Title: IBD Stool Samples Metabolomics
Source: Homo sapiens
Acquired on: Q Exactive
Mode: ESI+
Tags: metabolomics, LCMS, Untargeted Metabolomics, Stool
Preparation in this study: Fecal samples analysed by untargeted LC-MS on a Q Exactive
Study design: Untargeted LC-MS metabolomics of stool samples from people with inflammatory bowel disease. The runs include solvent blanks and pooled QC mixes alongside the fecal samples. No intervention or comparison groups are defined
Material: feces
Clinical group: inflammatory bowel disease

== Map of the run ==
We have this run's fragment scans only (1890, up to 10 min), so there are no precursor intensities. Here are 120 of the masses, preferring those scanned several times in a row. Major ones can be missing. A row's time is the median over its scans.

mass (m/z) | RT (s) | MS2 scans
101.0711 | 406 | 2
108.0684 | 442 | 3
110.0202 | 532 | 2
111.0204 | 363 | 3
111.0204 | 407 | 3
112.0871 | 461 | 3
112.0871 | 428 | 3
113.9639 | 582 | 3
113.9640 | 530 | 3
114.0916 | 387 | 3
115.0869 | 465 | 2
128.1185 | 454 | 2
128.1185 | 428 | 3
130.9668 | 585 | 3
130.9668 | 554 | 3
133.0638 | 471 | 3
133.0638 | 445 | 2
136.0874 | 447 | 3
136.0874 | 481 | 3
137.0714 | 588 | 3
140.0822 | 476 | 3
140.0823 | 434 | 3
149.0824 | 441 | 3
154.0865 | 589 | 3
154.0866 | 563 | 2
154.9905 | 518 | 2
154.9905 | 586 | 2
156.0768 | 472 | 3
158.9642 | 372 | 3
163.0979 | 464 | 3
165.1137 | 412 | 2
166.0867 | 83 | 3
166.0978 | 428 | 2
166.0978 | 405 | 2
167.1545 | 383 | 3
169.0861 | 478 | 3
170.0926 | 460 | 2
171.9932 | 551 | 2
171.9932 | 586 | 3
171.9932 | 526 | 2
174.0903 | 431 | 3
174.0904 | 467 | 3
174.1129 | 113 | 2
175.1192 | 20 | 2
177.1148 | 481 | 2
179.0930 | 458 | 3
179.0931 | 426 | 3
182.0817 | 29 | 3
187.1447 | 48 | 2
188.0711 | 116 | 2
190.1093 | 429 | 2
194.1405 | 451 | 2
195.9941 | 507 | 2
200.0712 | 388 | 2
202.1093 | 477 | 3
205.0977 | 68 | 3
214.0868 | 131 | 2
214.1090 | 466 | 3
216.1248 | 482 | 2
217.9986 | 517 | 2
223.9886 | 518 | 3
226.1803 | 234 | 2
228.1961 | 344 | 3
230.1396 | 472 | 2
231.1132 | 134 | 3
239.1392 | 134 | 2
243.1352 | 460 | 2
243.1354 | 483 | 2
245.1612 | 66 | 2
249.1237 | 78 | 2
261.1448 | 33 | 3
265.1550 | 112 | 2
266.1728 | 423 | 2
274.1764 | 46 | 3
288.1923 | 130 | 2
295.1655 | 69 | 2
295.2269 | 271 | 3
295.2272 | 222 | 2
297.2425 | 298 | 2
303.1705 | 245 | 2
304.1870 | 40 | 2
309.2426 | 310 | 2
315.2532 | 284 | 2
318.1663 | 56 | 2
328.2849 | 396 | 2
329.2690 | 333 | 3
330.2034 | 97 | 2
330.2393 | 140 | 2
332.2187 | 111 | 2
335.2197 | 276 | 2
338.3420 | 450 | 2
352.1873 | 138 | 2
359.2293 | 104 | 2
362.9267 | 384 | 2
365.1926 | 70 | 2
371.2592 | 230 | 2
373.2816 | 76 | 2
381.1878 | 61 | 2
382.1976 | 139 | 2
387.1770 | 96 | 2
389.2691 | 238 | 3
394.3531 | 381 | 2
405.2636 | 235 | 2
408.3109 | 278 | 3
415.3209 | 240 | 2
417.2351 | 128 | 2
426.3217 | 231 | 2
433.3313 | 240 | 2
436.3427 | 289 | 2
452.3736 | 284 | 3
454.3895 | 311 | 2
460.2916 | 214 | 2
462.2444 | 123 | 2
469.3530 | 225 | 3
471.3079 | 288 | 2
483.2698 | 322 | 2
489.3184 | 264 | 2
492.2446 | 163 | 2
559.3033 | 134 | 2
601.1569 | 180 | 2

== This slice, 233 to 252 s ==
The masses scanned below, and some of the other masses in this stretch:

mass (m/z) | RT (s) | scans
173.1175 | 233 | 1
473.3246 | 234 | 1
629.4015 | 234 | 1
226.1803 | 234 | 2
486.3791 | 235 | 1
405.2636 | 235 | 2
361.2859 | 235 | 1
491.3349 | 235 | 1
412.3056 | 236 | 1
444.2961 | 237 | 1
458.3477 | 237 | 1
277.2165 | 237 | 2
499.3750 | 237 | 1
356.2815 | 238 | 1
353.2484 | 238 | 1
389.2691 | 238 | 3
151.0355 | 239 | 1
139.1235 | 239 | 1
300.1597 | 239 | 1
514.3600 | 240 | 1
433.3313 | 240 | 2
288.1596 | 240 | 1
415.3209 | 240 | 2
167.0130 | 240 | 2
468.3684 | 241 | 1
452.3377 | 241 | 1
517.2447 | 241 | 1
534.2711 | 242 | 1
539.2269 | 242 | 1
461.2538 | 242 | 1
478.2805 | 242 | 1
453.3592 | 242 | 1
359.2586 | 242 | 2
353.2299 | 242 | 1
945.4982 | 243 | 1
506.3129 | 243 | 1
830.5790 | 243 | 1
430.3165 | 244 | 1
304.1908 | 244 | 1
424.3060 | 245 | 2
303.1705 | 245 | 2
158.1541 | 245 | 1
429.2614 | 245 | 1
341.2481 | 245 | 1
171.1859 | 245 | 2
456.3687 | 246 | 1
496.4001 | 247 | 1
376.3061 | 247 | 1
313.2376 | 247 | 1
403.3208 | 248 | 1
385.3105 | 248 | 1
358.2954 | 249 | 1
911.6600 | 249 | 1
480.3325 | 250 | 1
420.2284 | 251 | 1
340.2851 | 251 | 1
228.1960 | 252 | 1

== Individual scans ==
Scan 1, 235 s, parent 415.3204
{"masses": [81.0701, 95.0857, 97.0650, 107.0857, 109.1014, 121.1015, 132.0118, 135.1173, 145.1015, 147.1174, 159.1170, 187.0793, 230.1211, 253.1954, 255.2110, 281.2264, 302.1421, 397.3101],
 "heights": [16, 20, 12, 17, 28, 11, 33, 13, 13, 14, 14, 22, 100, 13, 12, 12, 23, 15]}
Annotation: The ion is C27H43O3+. Likely class: Steroids and steroid derivatives.
Fragment ions:
- 81.0701: C6H9+
- 95.0857: C7H11+
- 97.0650: C6H9O+
- 107.0857: C8H11+
- 109.1014: C8H13+
- 121.1015: C9H13+
- 135.1173: C10H15+
- 145.1015: C11H13+
- 147.1174: C11H15+
- 159.1170: C12H15+
- 253.1954: C19H25+
- 255.2110: C19H27+
- 281.2264: C21H29+
- 397.3101: C27H41O2+ (H2O lost)

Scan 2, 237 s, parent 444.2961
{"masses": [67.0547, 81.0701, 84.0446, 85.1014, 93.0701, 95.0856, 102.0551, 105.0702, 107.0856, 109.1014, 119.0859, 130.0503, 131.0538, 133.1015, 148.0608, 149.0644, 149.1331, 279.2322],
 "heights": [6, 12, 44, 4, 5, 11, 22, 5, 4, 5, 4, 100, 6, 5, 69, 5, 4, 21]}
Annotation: Tentatively 2-(17-carboxyheptadecanoylamino)pentanedioic acid, O=C(O)CCCCCCCCCCCCCCCCC(=O)NC(CCC(=O)O)C(=O)O or a related isomer (C23H41NO7, [M+H]+). Likely class: Carboxylic acids and derivatives.
Chance of each structure for C23H41NO7 [M+H]+:
- 2-(17-carboxyheptadecanoylamino)pentanedioic acid, O=C(O)CCCCCCCCCCCCCCCCC(=O)NC(CCC(=O)O)C(=O)O 17%
- O=C(O)CCC(NC(=O)CCCCCCCC1OC1CCCCCCCCO)C(=O)O (in silico) 5%
- CCCCCCC(O)CC1OC1CCCCCCCC(=O)NC(CCC(=O)O)C(=O)O (in silico) 4%
- not listed 74%
Fragment ions:
- 67.0547: C5H7+
- 81.0701: C6H9+
- 84.0446: C4H6NO+
- 85.1014: C6H13+
- 93.0701: C7H9+
- 95.0856: C7H11+
- 102.0551: C4H8NO2+
- 105.0702: C8H9+
- 107.0856: C8H11+
- 109.1014: C8H13+
- 119.0859: C9H11+
- 130.0503: C5H8NO3+
- 133.1015: C10H13+
- 148.0608: C5H10NO4+
- 149.1331: C11H17+
- 279.2322: C18H31O2+

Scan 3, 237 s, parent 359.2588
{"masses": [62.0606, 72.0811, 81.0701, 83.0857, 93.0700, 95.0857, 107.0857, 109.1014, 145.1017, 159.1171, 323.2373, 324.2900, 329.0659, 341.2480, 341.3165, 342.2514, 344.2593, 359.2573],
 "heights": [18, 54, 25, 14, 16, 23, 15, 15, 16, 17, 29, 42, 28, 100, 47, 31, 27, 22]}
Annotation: The ion is C23H35O3+.
Fragment ions:
- 81.0701: C6H9+
- 83.0857: C6H11+
- 93.0700: C7H9+
- 95.0857: C7H11+
- 107.0857: C8H11+
- 109.1014: C8H13+
- 145.1017: C11H13+
- 159.1171: C12H15+
- 323.2373: C23H31O+ (2 H2O lost)
- 341.2480: C23H33O2+ (H2O lost)
- 359.2573: C23H35O3+ precursor

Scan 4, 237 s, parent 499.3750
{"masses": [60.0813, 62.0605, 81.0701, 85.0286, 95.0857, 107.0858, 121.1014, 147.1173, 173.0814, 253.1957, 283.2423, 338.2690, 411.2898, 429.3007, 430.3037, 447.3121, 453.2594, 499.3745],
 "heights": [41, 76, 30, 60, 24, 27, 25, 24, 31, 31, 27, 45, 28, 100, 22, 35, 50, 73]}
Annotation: Ion C27H51N2O6+, likely [M+H]+ of C27H50N2O6; structure open. A better scan would help confirm this.
Fragment ions:
- 60.0813: C3H10N+
- 62.0605: C2H8NO+
- 81.0701: C6H9+
- 85.0286: C4H5O2+
- 95.0857: C7H11+
- 107.0858: C8H11+
- 121.1014: C9H13+
- 147.1173: C11H15+
- 173.0814: C8H13O4+
- 253.1957: C19H25+
- 338.2690: C20H36NO3+
- 499.3745: C27H51N2O6+ precursor

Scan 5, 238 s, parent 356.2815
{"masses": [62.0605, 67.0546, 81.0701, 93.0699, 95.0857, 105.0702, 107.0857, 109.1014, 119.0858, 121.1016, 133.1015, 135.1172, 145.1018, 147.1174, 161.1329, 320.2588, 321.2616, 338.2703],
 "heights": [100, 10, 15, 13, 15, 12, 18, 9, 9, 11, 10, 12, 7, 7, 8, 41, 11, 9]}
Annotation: A weak lead: NAE 18:2;O2, C20H37NO4, [M+H]+.
Fragment ions:
- 62.0605: C2H8NO+
- 67.0546: C5H7+
- 81.0701: C6H9+
- 93.0699: C7H9+
- 95.0857: C7H11+
- 105.0702: C8H9+
- 107.0857: C8H11+
- 109.1014: C8H13+
- 119.0858: C9H11+
- 121.1016: C9H13+
- 133.1015: C10H13+
- 135.1172: C10H15+
- 145.1018: C11H13+
- 147.1174: C11H15+
- 161.1329: C12H17+
- 320.2588: C20H34NO2+ (2 H2O lost)
- 338.2703: C20H36NO3+ (H2O lost)

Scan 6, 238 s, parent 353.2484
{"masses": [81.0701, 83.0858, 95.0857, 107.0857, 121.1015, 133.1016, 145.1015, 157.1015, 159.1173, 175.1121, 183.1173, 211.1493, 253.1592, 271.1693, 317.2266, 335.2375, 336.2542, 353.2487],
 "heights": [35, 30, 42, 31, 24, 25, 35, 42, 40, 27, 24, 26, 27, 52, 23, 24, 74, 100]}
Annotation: The ion is C24H33O2+. Likely class: Steroids and steroid derivatives.
Fragment ions:
- 81.0701: C6H9+
- 83.0858: C6H11+
- 95.0857: C7H11+
- 107.0857: C8H11+
- 121.1015: C9H13+
- 133.1016: C10H13+
- 145.1015: C11H13+
- 157.1015: C12H13+
- 159.1173: C12H15+
- 175.1121: C12H15O+
- 183.1173: C14H15+
- 211.1493: C16H19+
- 253.1592: C18H21O+
- 271.1693: C18H23O2+ (C6H10 lost)
- 317.2266: C24H29+ (2 H2O lost)
- 335.2375: C24H31O+ (H2O lost)
- 353.2487: C24H33O2+ precursor

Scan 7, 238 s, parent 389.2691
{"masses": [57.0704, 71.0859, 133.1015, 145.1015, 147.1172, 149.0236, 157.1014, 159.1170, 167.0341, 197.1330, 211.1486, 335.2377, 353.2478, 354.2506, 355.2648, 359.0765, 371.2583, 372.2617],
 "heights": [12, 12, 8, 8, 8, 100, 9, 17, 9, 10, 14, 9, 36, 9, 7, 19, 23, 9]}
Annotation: The ion is C24H37O4+. Likely class: Steroids and steroid derivatives.
Fragment ions:
- 57.0704: C4H9+
- 71.0859: C5H11+
- 133.1015: C10H13+
- 145.1015: C11H13+
- 147.1172: C11H15+
- 149.0236: C8H5O3+
- 157.1014: C12H13+
- 159.1170: C12H15+
- 167.0341: C8H7O4+
- 197.1330: C15H17+
- 211.1486: C16H19+
- 335.2377: C24H31O+ (3 H2O lost)
- 353.2478: C24H33O2+ (2 H2O lost)
- 371.2583: C24H35O3+ (H2O lost)

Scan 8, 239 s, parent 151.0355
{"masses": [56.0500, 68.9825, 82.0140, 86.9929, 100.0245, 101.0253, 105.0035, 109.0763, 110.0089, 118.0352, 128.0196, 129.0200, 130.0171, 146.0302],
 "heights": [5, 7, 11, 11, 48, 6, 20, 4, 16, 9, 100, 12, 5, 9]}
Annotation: Probably not a sample metabolite as such: magnesium adduct ion, MgC5H7N2O2+.

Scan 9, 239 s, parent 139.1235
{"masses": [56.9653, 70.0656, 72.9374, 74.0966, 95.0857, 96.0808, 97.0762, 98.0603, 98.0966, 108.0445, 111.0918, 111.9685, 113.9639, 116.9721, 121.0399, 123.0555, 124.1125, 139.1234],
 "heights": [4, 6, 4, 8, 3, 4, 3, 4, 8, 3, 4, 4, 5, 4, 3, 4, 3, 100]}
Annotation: Tentative composition C8H15N2+. This spectrum alone may not be enough to confirm it.

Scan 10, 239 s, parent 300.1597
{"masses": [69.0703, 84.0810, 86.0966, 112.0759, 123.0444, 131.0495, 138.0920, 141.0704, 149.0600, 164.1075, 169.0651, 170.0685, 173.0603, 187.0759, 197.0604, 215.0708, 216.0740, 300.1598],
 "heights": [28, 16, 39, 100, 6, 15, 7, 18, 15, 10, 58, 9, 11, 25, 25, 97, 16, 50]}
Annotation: [M+H]+ of C18H21NO3; best candidate, uncertain: O=C(C=CC=CC=Cc1ccc(O)c(O)c1)N1CCCCC1.
Chance of each structure for C18H21NO3 [M+H]+:
- O=C(C=CC=CC=Cc1ccc(O)c(O)c1)N1CCCCC1 56%
- not listed 44%
Fragment ions:
- 69.0703: C5H9+
- 84.0810: C5H10N+
- 86.0966: C5H12N+
- 112.0759: C6H10NO+
- 123.0444: C7H7O2+
- 131.0495: C9H7O+
- 138.0920: C8H12NO+
- 141.0704: C11H9+
- 149.0600: C9H9O2+
- 164.1075: C10H14NO+
- 169.0651: C12H9O+
- 173.0603: C11H9O2+
- 187.0759: C12H11O2+
- 197.0604: C13H9O2+
- 215.0708: C13H11O3+ (C5H11N lost)
- 300.1598: C18H22NO3+ precursor

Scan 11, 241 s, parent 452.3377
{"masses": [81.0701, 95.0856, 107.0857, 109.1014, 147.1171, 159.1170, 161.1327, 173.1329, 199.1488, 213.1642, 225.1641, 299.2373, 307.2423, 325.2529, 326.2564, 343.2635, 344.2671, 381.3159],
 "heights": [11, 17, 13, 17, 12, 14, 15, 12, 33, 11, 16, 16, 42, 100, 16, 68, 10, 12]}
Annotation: Tentative composition C26H46NO5+.
Fragment ions:
- 81.0701: C6H9+
- 95.0856: C7H11+
- 107.0857: C8H11+
- 109.1014: C8H13+
- 147.1171: C11H15+
- 159.1170: C12H15+
- 161.1327: C12H17+
- 173.1329: C13H17+
- 199.1488: C15H19+
- 213.1642: C16H21+
- 225.1641: C17H21+
- 307.2423: C23H31+
- 325.2529: C23H33O+
- 343.2635: C23H35O2+

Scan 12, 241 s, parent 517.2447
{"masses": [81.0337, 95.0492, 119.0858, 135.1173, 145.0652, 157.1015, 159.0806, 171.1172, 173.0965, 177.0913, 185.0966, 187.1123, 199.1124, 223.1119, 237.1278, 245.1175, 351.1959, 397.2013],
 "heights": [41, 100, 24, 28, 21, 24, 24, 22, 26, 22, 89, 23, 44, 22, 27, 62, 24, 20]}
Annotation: Ion C28H37O9+, likely [M+H]+ of C28H36O9; structure open.
Fragment ions:
- 81.0337: C5H5O+
- 95.0492: C6H7O+
- 119.0858: C9H11+
- 135.1173: C10H15+
- 145.0652: C10H9O+
- 157.1015: C12H13+
- 159.0806: C11H11O+
- 171.1172: C13H15+
- 173.0965: C12H13O+
- 177.0913: C11H13O2+
- 185.0966: C13H13O+
- 187.1123: C13H15O+
- 199.1124: C14H15O+
- 223.1119: C16H15O+
- 237.1278: C17H17O+
- 245.1175: C15H17O3+
- 351.1959: C23H27O3+
- 397.2013: C24H29O5+

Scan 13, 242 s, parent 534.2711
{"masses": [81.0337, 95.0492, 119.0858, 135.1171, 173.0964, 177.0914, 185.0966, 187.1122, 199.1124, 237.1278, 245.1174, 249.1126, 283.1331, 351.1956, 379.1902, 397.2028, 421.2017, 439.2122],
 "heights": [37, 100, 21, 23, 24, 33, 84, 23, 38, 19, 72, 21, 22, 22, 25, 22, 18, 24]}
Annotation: Appears at about the same time as scan 12, and the two masses fit one molecule, C28H36O9, as [M+H]+ there and [M+NH4]+ here. So this ion is probably C28H40NO9+.
Fragment ions:
- 81.0337: C5H5O+
- 95.0492: C6H7O+
- 119.0858: C9H11+
- 135.1171: C10H15+
- 173.0964: C12H13O+
- 177.0914: C11H13O2+
- 185.0966: C13H13O+
- 187.1122: C13H15O+
- 199.1124: C14H15O+
- 237.1278: C17H17O+
- 245.1174: C15H17O3+
- 249.1126: C14H17O4+
- 283.1331: C18H19O3+
- 351.1956: C23H27O3+
- 397.2028: C24H29O5+
- 421.2017: C26H29O5+
- 439.2122: C26H31O6+

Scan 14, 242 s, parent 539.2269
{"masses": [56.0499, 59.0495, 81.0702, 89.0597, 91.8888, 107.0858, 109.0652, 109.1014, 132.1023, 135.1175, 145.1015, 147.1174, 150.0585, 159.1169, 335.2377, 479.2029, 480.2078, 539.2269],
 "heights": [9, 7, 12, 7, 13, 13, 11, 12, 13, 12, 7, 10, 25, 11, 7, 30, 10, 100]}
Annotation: Elutes with scan 12, and the two masses fit one molecule, C28H36O9, as [M+H]+ there and [M+Na]+ here. The ion is then C28H36NaO9+.
Fragment ions:
- 59.0495: C3H7O+
- 81.0702: C6H9+
- 89.0597: C4H9O2+
- 107.0858: C8H11+
- 109.0652: C7H9O+
- 109.1014: C8H13+
- 135.1175: C10H15+
- 145.1015: C11H13+
- 147.1174: C11H15+
- 159.1169: C12H15+
- 335.2377: C24H31O+
- 539.2269: C28H36NaO9+ precursor

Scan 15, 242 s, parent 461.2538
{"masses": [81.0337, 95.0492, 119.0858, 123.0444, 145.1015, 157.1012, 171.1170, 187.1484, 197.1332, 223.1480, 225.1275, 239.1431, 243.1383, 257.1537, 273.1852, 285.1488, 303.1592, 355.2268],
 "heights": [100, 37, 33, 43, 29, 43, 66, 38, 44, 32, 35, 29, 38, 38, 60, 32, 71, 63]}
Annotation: Ion C26H37O7+, likely [M+H]+ of C26H36O7; structure open.
Fragment ions:
- 81.0337: C5H5O+
- 95.0492: C6H7O+
- 119.0858: C9H11+
- 123.0444: C7H7O2+
- 145.1015: C11H13+
- 157.1012: C12H13+
- 171.1170: C13H15+
- 187.1484: C14H19+
- 197.1332: C15H17+
- 223.1480: C17H19+
- 225.1275: C16H17O+
- 239.1431: C17H19O+
- 243.1383: C16H19O2+
- 257.1537: C17H21O2+
- 273.1852: C18H25O2+
- 285.1488: C18H21O3+
- 303.1592: C18H23O4+
- 355.2268: C23H31O3+

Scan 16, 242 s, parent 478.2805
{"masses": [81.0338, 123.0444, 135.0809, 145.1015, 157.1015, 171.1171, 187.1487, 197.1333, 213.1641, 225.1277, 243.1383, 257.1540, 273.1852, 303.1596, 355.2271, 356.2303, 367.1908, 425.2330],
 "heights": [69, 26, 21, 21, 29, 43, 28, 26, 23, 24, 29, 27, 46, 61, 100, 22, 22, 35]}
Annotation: Elutes with scan 15, and together they fit one molecule, C26H36O7, as [M+H]+ there and [M+NH4]+ here. The ion is then C26H40NO7+.
Fragment ions:
- 81.0338: C5H5O+
- 123.0444: C7H7O2+
- 135.0809: C9H11O+
- 145.1015: C11H13+
- 157.1015: C12H13+
- 171.1171: C13H15+
- 187.1487: C14H19+
- 197.1333: C15H17+
- 213.1641: C16H21+
- 225.1277: C16H17O+
- 243.1383: C16H19O2+
- 257.1540: C17H21O2+
- 273.1852: C18H25O2+
- 303.1596: C18H23O4+
- 355.2271: C23H31O3+
- 367.1908: C23H27O4+
- 425.2330: C26H33O5+ (2 H2O + NH3 lost)

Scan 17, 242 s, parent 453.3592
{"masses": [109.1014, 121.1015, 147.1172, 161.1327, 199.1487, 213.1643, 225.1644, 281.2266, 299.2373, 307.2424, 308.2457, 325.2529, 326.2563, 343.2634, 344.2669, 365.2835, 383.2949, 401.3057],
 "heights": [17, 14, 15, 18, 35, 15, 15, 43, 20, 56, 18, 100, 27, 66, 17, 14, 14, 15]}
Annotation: The ion is C27H49O5+. Much of the strong signal is not assigned to this ion.

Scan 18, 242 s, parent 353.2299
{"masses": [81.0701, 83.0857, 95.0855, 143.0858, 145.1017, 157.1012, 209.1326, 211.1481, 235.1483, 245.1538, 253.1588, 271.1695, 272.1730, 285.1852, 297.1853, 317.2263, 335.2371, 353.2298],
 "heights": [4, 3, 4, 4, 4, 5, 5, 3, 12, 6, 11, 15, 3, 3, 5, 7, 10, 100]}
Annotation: Tentative composition C18H34NaO5+. A better scan would help confirm this.

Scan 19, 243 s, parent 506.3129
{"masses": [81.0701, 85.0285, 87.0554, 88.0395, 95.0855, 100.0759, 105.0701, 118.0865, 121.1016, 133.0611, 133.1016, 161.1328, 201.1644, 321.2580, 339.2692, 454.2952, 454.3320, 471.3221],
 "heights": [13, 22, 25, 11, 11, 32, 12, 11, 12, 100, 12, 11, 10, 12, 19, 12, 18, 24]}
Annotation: Fragments with one fitting formula: 161.1328 C12H17+, 133.1016 C10H13+, 121.1016 C9H13+, 118.0865 C5H12NO2+, 105.0701 C8H9+, 100.0759 C5H10NO+, 95.0855 C7H11+, 88.0395 C3H6NO2+, 87.0554 C3H7N2O+, 85.0285 C4H5O2+, 81.0701 C6H9+. Tentative formulas, best first: C29H40N5O3+ 0.21. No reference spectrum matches.

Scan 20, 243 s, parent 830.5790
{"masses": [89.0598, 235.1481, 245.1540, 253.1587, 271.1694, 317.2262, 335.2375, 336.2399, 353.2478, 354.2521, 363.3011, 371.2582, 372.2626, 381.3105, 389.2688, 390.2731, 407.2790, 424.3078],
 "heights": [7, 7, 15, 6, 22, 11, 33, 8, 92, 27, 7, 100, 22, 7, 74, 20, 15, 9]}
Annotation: [2M+NH4]+ of C24H38O5; best candidate, uncertain: 3-alpha-7-beta-12-keto, CC(CCC(=O)O)C1CCC2C3C(O)CC4CC(O)CCC4(C)C3CC(=O)C12C. Likely class: Steroids and steroid derivatives. Another ion of the same compound would help confirm this.
Fragment ions:
- 235.1481: C18H19+
- 245.1540: C16H21O2+
- 253.1587: C18H21O+
- 271.1694: C18H23O2+
- 317.2262: C24H29+
- 335.2375: C24H31O+
- 353.2478: C24H33O2+
- 371.2582: C24H35O3+
- 389.2688: C24H37O4+
- 407.2790: C24H39O5+
- 424.3078: C24H42NO5+

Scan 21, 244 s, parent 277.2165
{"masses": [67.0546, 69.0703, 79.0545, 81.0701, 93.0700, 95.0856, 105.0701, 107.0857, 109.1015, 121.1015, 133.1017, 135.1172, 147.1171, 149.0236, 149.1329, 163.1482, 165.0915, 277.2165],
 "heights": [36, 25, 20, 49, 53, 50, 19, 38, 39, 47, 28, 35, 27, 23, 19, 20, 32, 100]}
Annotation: The ion is C18H29O2+.
Fragment ions:
- 67.0546: C5H7+
- 69.0703: C5H9+
- 79.0545: C6H7+
- 81.0701: C6H9+
- 93.0700: C7H9+
- 95.0856: C7H11+
- 105.0701: C8H9+
- 107.0857: C8H11+
- 109.1015: C8H13+
- 121.1015: C9H13+
- 133.1017: C10H13+
- 135.1172: C10H15+
- 147.1171: C11H15+
- 149.1329: C11H17+
- 163.1482: C12H19+
- 165.0915: C10H13O2+
- 277.2165: C18H29O2+ precursor

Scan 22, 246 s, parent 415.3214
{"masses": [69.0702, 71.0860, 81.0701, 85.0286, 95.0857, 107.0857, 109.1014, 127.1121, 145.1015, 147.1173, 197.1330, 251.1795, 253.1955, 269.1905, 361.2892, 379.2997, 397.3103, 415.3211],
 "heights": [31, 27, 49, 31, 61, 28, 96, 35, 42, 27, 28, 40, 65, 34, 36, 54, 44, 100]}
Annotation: The ion is C27H43O3+. Likely class: Steroids and steroid derivatives.
Fragment ions:
- 69.0702: C5H9+
- 71.0860: C5H11+
- 81.0701: C6H9+
- 85.0286: C4H5O2+
- 95.0857: C7H11+
- 107.0857: C8H11+
- 109.1014: C8H13+
- 127.1121: C8H15O+
- 145.1015: C11H13+
- 147.1173: C11H15+
- 197.1330: C15H17+
- 253.1955: C19H25+
- 269.1905: C19H25O+
- 361.2892: C27H37+ (3 H2O lost)
- 379.2997: C27H39O+ (2 H2O lost)
- 397.3103: C27H41O2+ (H2O lost)
- 415.3211: C27H43O3+ precursor

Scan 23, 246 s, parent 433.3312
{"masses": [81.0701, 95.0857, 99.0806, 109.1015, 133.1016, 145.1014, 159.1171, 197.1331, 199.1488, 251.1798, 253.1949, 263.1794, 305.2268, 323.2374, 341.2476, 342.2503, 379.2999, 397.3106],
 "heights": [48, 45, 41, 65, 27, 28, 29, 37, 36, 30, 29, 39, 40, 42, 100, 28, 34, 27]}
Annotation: The ion is C27H45O4+. Likely class: Steroids and steroid derivatives.
Fragment ions:
- 81.0701: C6H9+
- 95.0857: C7H11+
- 99.0806: C6H11O+
- 109.1015: C8H13+
- 133.1016: C10H13+
- 145.1014: C11H13+
- 159.1171: C12H15+
- 197.1331: C15H17+
- 199.1488: C15H19+
- 379.2999: C27H39O+ (3 H2O lost)
- 397.3106: C27H41O2+ (2 H2O lost)

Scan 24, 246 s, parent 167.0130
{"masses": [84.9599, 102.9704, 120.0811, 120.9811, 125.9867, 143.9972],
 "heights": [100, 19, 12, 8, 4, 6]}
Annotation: Probably not a sample metabolite as such: calcium adduct ion, CaC5H7N2O2+.

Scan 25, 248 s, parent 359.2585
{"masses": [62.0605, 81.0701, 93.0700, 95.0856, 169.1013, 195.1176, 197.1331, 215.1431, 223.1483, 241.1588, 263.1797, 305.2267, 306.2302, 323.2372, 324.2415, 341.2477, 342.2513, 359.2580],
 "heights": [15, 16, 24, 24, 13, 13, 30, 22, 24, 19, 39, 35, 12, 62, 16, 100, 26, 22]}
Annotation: The ion is C23H35O3+.
Fragment ions:
- 81.0701: C6H9+
- 93.0700: C7H9+
- 95.0856: C7H11+
- 169.1013: C13H13+
- 195.1176: C15H15+
- 197.1331: C15H17+
- 215.1431: C15H19O+
- 241.1588: C17H21O+
- 263.1797: C20H23+
- 305.2267: C23H29+ (3 H2O lost)
- 323.2372: C23H31O+ (2 H2O lost)
- 341.2477: C23H33O2+ (H2O lost)
- 359.2580: C23H35O3+ precursor

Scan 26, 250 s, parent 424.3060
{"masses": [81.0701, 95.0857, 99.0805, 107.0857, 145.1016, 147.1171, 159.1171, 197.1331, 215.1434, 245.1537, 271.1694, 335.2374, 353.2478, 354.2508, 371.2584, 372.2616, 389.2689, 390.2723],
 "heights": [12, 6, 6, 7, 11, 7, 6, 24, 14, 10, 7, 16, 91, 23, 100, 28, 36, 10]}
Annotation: Comes out with scan 20, and the two masses fit one molecule, C24H38O5, as [2M+NH4]+ there and [M+NH4]+ here. [M+NH4]+ of C24H38O5; probably 3-alpha-7-beta-12-keto, CC(CCC(=O)O)C1CCC2C3C(O)CC4CC(O)CCC4(C)C3CC(=O)C12C or a near isomer. Likely class: Steroids and steroid derivatives.
Chance of each structure for C24H38O5 [M+NH4]+:
- 3-alpha-7-beta-12-keto, CC(CCC(=O)O)C1CCC2C3C(O)CC4CC(O)CCC4(C)C3CC(=O)C12C 45%
- CC(CCC(=O)O)C1CCC2C3C(=O)C(O)C4CC(O)CCC4(C)C3CCC12C 5%
- 3alpha,12beta-Dihydroxy-11-oxo-5beta-cholan-24-oic Acid, CC(CCC(=O)O)C1CCC2C3CCC4CC(O)CCC4(C)C3C(=O)C(O)C12C 4%
- CC(CCC(=O)O)C1CCC2C3OC(=O)CC4CC(O)CCC4(C)C3CCC12C 3%
- CC(CCC(=O)O)C1CC(=O)C2C3CCC4CC(O)CCC4(C)C3CC(O)C12C 3%
- not listed 40%
Fragment ions:
- 81.0701: C6H9+
- 95.0857: C7H11+
- 99.0805: C6H11O+
- 107.0857: C8H11+
- 145.1016: C11H13+
- 147.1171: C11H15+
- 159.1171: C12H15+
- 197.1331: C15H17+
- 215.1434: C15H19O+
- 335.2374: C24H31O+
- 353.2478: C24H33O2+
- 371.2584: C24H35O3+ (2 H2O + NH3 lost)
- 389.2689: C24H37O4+ (H2O + NH3 lost)

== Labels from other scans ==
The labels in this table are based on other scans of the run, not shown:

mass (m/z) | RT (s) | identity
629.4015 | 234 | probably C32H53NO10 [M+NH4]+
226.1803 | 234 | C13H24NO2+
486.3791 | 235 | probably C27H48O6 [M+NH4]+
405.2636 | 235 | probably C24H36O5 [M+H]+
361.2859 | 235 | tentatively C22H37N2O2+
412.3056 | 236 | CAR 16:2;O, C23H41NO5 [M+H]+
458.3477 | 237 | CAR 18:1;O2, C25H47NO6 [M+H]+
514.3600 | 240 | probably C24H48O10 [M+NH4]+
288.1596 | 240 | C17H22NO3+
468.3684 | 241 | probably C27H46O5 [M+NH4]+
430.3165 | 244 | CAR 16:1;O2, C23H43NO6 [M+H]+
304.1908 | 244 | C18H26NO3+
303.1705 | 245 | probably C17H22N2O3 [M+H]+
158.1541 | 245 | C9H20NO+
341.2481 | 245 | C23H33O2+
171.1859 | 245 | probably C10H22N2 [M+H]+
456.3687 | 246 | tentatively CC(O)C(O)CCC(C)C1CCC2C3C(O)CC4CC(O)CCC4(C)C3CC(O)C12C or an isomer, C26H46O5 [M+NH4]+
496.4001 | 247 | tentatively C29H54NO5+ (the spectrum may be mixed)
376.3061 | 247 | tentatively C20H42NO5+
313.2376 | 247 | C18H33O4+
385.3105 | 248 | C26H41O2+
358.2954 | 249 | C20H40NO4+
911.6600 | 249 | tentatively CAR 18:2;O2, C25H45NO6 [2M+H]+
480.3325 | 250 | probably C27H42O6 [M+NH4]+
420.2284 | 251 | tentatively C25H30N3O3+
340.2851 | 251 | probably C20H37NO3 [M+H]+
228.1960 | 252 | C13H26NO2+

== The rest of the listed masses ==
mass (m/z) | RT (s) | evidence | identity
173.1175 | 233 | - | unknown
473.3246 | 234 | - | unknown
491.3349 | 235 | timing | probably [M+Na]+ of the molecule that gives 486.3791 (C27H48O6)
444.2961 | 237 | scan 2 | tentatively 2-(17-carboxyheptadecanoylamino)pentanedioic acid or an isomer, C23H41NO7 [M+H]+
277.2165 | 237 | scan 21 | C18H29O2+
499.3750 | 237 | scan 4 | probably C27H50N2O6 [M+H]+
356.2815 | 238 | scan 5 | tentatively NAE 18:2;O2, C20H37NO4 [M+H]+
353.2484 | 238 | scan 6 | C24H33O2+
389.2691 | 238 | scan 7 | C24H37O4+
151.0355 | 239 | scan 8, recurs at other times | probably a magnesium adduct ion (perhaps background, or a peak's tail)
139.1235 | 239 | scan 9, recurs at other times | tentatively C8H15N2+ (perhaps background, or a peak's tail)
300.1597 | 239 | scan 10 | tentatively O=C(C=CC=CC=Cc1ccc(O)c(O)c1)N1CCCCC1, C18H21NO3 [M+H]+
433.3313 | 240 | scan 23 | C27H45O4+
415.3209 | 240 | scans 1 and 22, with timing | probably [M+H-2H2O]+ of the molecule that gives 468.3684 (C27H46O5)
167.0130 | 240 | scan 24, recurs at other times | probably a calcium adduct ion (perhaps background, or a peak's tail)
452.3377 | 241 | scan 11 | tentatively C26H46NO5+
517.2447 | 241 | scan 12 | probably C28H36O9 [M+H]+
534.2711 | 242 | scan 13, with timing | probably [M+NH4]+ of the molecule that gives 517.2447 (C28H36O9)
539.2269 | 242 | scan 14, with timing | probably [M+Na]+ of the molecule that gives 517.2447 (C28H36O9)
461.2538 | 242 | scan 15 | probably C26H36O7 [M+H]+
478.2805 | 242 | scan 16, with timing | probably [M+NH4]+ of the molecule that gives 461.2538 (C26H36O7)
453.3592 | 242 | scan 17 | probably C27H49O5+ (the spectrum may be mixed)
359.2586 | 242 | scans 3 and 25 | C23H35O3+
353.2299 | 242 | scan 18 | tentatively C18H34NaO5+
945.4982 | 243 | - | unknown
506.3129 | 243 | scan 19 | unknown
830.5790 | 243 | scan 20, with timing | probably [2M+NH4]+ of the molecule that gives 424.3060 (likely 3-alpha-7-beta-12-keto or an isomer)
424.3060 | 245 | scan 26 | likely 3-alpha-7-beta-12-keto or an isomer, C24H38O5 [M+NH4]+
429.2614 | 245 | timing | probably [M+Na]+ of the molecule that gives 424.3060 (likely 3-alpha-7-beta-12-keto or an isomer)
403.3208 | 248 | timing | probably [M+H-2H2O]+ of the molecule that gives 456.3687 (C26H46O5)

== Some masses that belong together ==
- At 235 s, 2 masses probably come from one molecule, C27H48O6: 486.3791 [M+NH4]+ and 491.3349 [M+Na]+.
- At 241 s, 2 masses probably come from one molecule, C27H46O5: 468.3684 [M+NH4]+ and 415.3209 [M+H-2H2O]+.
- At 241 s, 3 masses probably come from one molecule, C28H36O9: 517.2447 [M+H]+, 539.2269 [M+Na]+ and 534.2711 [M+NH4]+.
- At 242 s, 2 masses probably come from one molecule, C26H36O7: 461.2538 [M+H]+ and 478.2805 [M+NH4]+.
- At 245 s, 3 masses probably come from one molecule, likely 3-alpha-7-beta-12-keto or an isomer (C24H38O5): 424.3060 [M+NH4]+, 429.2614 [M+Na]+ and 830.5790 [2M+NH4]+.
- At 246 s, 2 masses probably come from one molecule, tentatively CC(O)C(O)CCC(C)C1CCC2C3C(O)CC4CC(O)CCC4(C)C3CC(O)C12C or an isomer (C26H46O5): 456.3687 [M+NH4]+ and 403.3208 [M+H-2H2O]+.